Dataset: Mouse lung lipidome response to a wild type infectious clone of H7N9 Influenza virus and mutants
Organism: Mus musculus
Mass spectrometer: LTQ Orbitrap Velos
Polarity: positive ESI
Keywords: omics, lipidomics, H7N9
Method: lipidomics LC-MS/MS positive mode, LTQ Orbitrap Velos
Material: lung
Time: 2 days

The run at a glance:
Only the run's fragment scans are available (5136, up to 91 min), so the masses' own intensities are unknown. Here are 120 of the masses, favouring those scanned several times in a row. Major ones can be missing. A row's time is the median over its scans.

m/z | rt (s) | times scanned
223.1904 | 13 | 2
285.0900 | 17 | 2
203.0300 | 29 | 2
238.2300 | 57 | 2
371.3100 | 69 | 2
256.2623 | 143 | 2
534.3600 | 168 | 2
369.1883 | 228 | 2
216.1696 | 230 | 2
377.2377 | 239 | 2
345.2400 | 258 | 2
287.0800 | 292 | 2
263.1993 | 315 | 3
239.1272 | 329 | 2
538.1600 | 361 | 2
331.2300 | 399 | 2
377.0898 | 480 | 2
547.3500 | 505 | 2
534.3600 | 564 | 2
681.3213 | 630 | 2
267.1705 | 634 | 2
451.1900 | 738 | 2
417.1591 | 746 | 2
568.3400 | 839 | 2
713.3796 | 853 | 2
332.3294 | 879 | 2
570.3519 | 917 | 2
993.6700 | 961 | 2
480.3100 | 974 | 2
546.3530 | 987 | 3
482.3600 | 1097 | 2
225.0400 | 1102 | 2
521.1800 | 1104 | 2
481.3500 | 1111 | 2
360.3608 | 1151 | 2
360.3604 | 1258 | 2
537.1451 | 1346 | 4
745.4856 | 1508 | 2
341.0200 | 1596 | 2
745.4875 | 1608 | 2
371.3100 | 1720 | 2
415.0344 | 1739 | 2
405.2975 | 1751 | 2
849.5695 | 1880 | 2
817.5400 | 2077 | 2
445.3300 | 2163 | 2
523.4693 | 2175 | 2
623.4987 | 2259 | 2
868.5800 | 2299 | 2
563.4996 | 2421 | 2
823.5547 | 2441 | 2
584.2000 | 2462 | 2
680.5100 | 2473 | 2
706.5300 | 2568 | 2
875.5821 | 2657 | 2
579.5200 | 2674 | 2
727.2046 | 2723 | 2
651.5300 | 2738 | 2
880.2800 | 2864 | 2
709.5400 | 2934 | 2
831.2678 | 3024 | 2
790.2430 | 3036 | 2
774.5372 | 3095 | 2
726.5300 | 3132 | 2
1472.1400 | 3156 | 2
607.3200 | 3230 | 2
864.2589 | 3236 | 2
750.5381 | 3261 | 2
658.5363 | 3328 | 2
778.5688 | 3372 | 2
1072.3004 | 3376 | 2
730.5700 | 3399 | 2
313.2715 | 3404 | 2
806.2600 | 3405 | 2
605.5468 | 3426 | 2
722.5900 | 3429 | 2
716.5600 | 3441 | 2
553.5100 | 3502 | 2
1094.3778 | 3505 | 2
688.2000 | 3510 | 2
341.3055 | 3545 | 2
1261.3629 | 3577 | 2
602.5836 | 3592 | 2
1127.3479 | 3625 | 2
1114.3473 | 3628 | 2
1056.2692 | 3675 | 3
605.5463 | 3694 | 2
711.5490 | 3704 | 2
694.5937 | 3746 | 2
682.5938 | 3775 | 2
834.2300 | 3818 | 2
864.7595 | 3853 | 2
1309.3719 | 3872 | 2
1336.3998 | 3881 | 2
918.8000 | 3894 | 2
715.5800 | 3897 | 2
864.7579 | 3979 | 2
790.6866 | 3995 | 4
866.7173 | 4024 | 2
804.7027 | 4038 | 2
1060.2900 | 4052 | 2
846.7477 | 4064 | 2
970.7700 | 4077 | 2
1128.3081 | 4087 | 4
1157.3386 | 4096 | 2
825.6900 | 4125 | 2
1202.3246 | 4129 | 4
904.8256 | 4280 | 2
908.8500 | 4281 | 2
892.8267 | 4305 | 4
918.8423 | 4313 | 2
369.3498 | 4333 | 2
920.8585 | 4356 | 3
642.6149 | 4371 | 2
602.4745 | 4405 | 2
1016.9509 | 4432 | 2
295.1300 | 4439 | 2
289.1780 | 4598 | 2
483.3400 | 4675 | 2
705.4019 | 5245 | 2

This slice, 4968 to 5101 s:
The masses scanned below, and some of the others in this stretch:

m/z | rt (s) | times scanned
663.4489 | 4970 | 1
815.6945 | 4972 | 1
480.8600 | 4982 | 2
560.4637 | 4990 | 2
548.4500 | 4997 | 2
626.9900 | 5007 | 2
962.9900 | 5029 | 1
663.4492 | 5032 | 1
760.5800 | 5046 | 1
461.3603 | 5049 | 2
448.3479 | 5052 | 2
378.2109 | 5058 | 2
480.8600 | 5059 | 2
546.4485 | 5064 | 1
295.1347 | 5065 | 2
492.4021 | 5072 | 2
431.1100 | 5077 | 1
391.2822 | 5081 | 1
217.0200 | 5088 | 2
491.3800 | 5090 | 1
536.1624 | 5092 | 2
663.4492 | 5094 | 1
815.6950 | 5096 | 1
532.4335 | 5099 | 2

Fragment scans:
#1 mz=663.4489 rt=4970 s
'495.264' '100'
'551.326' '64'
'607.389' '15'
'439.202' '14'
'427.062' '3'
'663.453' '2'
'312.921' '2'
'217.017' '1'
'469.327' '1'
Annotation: Likely Tris(2,4-di-tert-butylphenyl)phosphate, CC(C)(C)c1ccc(OP(=O)(Oc2ccc(C(C)(C)C)cc2C(C)(C)C)Oc2ccc(C(C)(C)C)cc2C(C)(C)C)c(C(C)(C)C)c1 (C42H63O4P, [M+H]+). Likely class: Organic phosphoric acids and derivatives.
Peak assignments: 439.202 = C26H32O4P+; 495.264 = C30H40O4P+; 551.326 = C34H48O4P+; 607.389 = C38H56O4P+ (C4H8 lost); 663.453 = C42H64O4P+ (precursor)
Candidates for C42H63O4P [M+H]+, with the chance of each: Tris(2,4-di-tert-butylphenyl)phosphate, CC(C)(C)c1ccc(OP(=O)(Oc2ccc(C(C)(C)C)cc2C(C)(C)C)Oc2ccc(C(C)(C)C)cc2C(C)(C)C)c(C(C)(C)C)c1: 80%; tris(3,5-ditert-butylphenyl) phosphate, CC(C)(C)c1cc(OP(=O)(Oc2cc(C(C)(C)C)cc(C(C)(C)C)c2)Oc2cc(C(C)(C)C)cc(C(C)(C)C)c2)cc(C(C)(C)C)c1: 4%; none of these: 16%

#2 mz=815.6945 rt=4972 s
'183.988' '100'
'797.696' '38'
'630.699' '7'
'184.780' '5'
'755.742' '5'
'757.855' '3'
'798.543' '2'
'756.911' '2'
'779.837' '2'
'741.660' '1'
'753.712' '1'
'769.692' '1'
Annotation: Tentative composition C47H96N2O6P+. A better scan would help confirm this.

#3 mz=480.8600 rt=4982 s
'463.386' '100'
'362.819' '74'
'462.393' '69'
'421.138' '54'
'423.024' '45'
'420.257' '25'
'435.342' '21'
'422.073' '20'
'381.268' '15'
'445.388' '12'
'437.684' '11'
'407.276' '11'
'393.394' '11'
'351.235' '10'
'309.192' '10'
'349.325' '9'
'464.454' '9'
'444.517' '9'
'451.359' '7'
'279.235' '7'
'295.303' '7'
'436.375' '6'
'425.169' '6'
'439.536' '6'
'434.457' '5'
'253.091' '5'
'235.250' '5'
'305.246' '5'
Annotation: Reads as inorganic or metal-containing ion. A better scan would help confirm this.

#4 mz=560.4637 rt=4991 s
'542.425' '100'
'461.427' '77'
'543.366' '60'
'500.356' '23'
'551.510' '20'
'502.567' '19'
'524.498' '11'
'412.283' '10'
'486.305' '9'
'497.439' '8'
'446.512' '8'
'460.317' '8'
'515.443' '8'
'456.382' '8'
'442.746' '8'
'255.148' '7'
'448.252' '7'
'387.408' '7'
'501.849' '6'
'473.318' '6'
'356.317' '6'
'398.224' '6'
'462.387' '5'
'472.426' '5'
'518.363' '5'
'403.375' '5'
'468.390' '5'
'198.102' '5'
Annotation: Tentative composition C35H62NO4+. A better scan would help confirm this. Some main peaks are unassigned, so the spectrum may be mixed.

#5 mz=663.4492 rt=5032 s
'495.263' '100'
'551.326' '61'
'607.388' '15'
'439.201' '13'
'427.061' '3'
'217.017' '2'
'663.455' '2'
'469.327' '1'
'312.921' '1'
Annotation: Likely Tris(2,4-di-tert-butylphenyl)phosphate, CC(C)(C)c1ccc(OP(=O)(Oc2ccc(C(C)(C)C)cc2C(C)(C)C)Oc2ccc(C(C)(C)C)cc2C(C)(C)C)c(C(C)(C)C)c1 (C42H63O4P, [M+H]+). Likely class: Organic phosphoric acids and derivatives.
Peak assignments: 439.201 = C26H32O4P+; 495.263 = C30H40O4P+; 551.326 = C34H48O4P+; 607.388 = C38H56O4P+ (C4H8 lost); 663.455 = C42H64O4P+ (precursor)
Candidates for C42H63O4P [M+H]+, with the chance of each: Tris(2,4-di-tert-butylphenyl)phosphate, CC(C)(C)c1ccc(OP(=O)(Oc2ccc(C(C)(C)C)cc2C(C)(C)C)Oc2ccc(C(C)(C)C)cc2C(C)(C)C)c(C(C)(C)C)c1: 80%; tris(3,5-ditert-butylphenyl) phosphate, CC(C)(C)c1cc(OP(=O)(Oc2cc(C(C)(C)C)cc(C(C)(C)C)c2)Oc2cc(C(C)(C)C)cc(C(C)(C)C)c2)cc(C(C)(C)C)c1: 4%; none of these: 16%

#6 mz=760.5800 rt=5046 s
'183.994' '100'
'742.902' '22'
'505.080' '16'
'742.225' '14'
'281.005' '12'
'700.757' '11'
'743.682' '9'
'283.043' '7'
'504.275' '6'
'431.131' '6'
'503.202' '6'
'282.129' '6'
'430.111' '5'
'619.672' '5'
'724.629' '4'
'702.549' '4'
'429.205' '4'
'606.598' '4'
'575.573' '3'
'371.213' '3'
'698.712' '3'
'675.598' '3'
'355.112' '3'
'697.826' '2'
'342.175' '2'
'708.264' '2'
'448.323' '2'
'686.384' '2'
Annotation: Likely the lipid PC 34:1 (C42H82NO8P, [M+H]+).

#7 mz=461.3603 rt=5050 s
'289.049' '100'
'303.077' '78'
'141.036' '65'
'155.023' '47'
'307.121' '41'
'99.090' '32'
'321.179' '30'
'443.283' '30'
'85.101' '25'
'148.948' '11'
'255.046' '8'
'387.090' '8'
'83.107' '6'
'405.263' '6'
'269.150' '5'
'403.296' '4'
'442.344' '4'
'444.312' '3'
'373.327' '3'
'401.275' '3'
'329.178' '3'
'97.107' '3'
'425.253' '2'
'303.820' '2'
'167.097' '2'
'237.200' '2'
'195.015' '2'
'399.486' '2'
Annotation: Tentative composition C29H49O4+. A better scan would help confirm this. Some main peaks are unassigned, so the spectrum may be mixed.

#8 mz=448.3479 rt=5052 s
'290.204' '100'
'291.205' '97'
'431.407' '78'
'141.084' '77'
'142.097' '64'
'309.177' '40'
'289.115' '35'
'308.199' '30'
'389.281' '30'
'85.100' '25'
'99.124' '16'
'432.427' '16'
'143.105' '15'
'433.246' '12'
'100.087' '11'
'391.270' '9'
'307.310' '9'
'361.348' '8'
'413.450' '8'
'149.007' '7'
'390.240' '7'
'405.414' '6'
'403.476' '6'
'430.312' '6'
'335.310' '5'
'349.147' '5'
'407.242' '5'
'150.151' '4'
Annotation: Low-mass fragments fit 142.097 C6H12N3O+, 100.087 C4H10N3+, 85.100 C6H13+.

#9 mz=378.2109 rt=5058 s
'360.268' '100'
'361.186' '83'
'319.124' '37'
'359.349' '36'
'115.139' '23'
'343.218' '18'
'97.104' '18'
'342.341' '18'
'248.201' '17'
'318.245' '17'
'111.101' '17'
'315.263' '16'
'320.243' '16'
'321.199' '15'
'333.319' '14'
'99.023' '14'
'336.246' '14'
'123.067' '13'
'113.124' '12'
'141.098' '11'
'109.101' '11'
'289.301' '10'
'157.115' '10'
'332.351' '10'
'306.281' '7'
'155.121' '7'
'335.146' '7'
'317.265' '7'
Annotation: Mass differences fit NH3 to 361.186. Low-mass fragments fit 109.101 C8H13+.

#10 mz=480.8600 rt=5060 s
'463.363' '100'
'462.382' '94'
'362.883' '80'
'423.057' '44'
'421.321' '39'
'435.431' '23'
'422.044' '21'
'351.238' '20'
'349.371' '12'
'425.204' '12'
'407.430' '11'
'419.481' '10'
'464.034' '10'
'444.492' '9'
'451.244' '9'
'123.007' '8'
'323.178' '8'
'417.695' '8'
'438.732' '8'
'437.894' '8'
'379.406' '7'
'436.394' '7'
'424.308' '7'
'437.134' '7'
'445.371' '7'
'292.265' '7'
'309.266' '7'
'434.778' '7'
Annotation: Reads as inorganic or metal-containing ion. A better scan would help confirm this.

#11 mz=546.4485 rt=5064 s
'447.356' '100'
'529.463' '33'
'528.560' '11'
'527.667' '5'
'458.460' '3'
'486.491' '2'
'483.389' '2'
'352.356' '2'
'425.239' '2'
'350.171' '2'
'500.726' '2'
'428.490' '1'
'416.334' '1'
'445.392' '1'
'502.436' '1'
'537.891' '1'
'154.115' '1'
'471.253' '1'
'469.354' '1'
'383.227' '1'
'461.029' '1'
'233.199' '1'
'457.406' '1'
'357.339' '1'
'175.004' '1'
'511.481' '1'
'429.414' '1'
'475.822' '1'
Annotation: Tentative composition C34H60NO4+. A better scan would help confirm this. Some main peaks are unassigned, so the spectrum may be mixed.

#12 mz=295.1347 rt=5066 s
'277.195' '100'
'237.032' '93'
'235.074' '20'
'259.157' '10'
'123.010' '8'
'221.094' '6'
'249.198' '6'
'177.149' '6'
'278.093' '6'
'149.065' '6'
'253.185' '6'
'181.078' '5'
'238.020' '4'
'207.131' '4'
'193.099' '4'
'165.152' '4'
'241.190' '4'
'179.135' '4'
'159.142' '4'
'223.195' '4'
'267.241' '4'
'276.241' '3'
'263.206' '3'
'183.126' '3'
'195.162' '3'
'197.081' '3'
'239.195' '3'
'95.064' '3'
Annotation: Reads as siloxane background ion. A better scan would help confirm this.

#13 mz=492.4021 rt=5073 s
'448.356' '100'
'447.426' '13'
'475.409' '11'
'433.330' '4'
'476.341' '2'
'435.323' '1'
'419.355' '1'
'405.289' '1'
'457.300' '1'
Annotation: Tentative composition C30H54NO4+. A better scan would help confirm this.

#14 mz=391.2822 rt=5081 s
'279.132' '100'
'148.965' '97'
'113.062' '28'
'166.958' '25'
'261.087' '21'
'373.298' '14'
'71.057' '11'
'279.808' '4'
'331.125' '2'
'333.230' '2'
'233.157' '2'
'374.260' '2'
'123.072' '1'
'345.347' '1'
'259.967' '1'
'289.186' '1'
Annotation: Tentative composition C24H39O4+. A better scan would help confirm this. Some main peaks are unassigned, so the spectrum may be mixed.

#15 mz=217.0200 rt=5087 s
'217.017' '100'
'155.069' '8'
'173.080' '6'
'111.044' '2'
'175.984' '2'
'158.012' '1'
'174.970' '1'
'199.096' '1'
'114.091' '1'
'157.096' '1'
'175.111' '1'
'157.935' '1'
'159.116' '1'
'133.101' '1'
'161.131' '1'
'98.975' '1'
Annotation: No confident match or formula.

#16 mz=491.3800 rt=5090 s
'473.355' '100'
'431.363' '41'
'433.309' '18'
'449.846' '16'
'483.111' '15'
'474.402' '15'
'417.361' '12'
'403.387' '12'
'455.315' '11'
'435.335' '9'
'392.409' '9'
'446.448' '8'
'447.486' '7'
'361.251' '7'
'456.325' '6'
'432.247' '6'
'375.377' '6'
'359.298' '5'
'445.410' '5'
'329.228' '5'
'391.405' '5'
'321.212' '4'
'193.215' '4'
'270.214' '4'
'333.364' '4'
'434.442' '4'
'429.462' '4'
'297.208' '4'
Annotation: Tentative composition C29H51N2O4+. A better scan would help confirm this. Some main peaks are unassigned, so the spectrum may be mixed.

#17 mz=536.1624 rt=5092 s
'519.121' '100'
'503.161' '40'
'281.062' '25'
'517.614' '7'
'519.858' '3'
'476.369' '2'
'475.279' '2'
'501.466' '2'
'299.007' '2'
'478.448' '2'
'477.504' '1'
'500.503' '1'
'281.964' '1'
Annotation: Reads as siloxane background ion. A better scan would help confirm this.

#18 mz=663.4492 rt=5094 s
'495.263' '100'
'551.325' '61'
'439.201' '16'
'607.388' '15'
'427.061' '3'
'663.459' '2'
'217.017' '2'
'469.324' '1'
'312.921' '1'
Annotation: Likely Tris(2,4-di-tert-butylphenyl)phosphate, CC(C)(C)c1ccc(OP(=O)(Oc2ccc(C(C)(C)C)cc2C(C)(C)C)Oc2ccc(C(C)(C)C)cc2C(C)(C)C)c(C(C)(C)C)c1 (C42H63O4P, [M+H]+). Likely class: Organic phosphoric acids and derivatives.
Peak assignments: 439.201 = C26H32O4P+; 495.263 = C30H40O4P+; 551.325 = C34H48O4P+; 607.388 = C38H56O4P+ (C4H8 lost)
Candidates for C42H63O4P [M+H]+, with the chance of each: Tris(2,4-di-tert-butylphenyl)phosphate, CC(C)(C)c1ccc(OP(=O)(Oc2ccc(C(C)(C)C)cc2C(C)(C)C)Oc2ccc(C(C)(C)C)cc2C(C)(C)C)c(C(C)(C)C)c1: 80%; tris(3,5-ditert-butylphenyl) phosphate, CC(C)(C)c1cc(OP(=O)(Oc2cc(C(C)(C)C)cc(C(C)(C)C)c2)Oc2cc(C(C)(C)C)cc(C(C)(C)C)c2)cc(C(C)(C)C)c1: 4%; none of these: 16%

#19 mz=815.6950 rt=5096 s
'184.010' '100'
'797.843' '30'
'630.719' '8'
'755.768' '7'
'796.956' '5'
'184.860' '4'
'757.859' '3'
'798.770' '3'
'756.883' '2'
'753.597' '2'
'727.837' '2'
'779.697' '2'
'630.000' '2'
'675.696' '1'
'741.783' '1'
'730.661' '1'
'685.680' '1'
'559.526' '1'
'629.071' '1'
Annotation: Tentative composition C47H96N2O6P+. Some main peaks are unassigned, so the spectrum may be mixed.

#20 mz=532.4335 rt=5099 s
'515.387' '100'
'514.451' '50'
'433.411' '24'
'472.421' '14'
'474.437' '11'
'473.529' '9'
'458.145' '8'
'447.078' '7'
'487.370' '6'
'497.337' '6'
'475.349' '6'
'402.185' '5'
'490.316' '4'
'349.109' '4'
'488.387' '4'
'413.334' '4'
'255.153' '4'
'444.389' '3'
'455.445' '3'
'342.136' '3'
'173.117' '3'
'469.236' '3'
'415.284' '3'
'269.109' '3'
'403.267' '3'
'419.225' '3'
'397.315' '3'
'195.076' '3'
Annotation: Tentative composition C33H58NO4+. A better scan would help confirm this. Some main peaks are unassigned, so the spectrum may be mixed.

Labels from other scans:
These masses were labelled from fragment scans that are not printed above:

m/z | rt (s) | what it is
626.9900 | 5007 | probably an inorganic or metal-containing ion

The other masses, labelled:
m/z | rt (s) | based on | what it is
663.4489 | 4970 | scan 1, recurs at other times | likely Tris(2,4-di-tert-butylphenyl)phosphate, C42H63O4P [M+H]+, usually a lab contaminant (perhaps background, or a peak's tail)
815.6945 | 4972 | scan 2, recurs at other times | tentatively C47H96N2O6P+ (perhaps background, or a peak's tail)
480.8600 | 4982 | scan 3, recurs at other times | probably an inorganic or metal-containing ion (perhaps background, or a peak's tail)
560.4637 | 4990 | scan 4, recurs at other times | tentatively C35H62NO4+ (the spectrum may be mixed) (perhaps background, or a peak's tail)
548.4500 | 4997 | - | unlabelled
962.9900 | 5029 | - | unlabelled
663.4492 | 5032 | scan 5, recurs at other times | likely Tris(2,4-di-tert-butylphenyl)phosphate, C42H63O4P [M+H]+, usually a lab contaminant (perhaps background, or a peak's tail)
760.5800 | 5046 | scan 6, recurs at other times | likely PC 34:1, C42H82NO8P [M+H]+ (perhaps background, or a peak's tail)
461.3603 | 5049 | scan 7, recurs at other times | tentatively C29H49O4+ (the spectrum may be mixed) (perhaps background, or a peak's tail)
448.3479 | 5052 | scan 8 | unlabelled
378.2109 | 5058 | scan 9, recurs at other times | unlabelled (perhaps background, or a peak's tail)
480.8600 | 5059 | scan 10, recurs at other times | probably an inorganic or metal-containing ion (perhaps background, or a peak's tail)
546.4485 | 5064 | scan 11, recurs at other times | tentatively C34H60NO4+ (the spectrum may be mixed) (perhaps background, or a peak's tail)
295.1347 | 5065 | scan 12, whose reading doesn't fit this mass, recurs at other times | unlabelled (perhaps background, or a peak's tail)
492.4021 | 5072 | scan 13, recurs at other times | tentatively C30H54NO4+ (perhaps background, or a peak's tail)
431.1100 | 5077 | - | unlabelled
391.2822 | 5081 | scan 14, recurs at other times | tentatively C24H39O4+ (the spectrum may be mixed) (perhaps background, or a peak's tail)
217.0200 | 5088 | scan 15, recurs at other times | unlabelled (perhaps background, or a peak's tail)
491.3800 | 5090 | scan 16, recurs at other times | tentatively C29H51N2O4+ (the spectrum may be mixed) (perhaps background, or a peak's tail)
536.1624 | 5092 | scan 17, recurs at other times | probably a siloxane background ion (perhaps background, or a peak's tail)
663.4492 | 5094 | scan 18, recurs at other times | likely Tris(2,4-di-tert-butylphenyl)phosphate, C42H63O4P [M+H]+, usually a lab contaminant (perhaps background, or a peak's tail)
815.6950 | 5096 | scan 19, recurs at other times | tentatively C47H96N2O6P+ (the spectrum may be mixed) (perhaps background, or a peak's tail)
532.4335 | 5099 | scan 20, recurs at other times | tentatively C33H58NO4+ (the spectrum may be mixed) (perhaps background, or a peak's tail)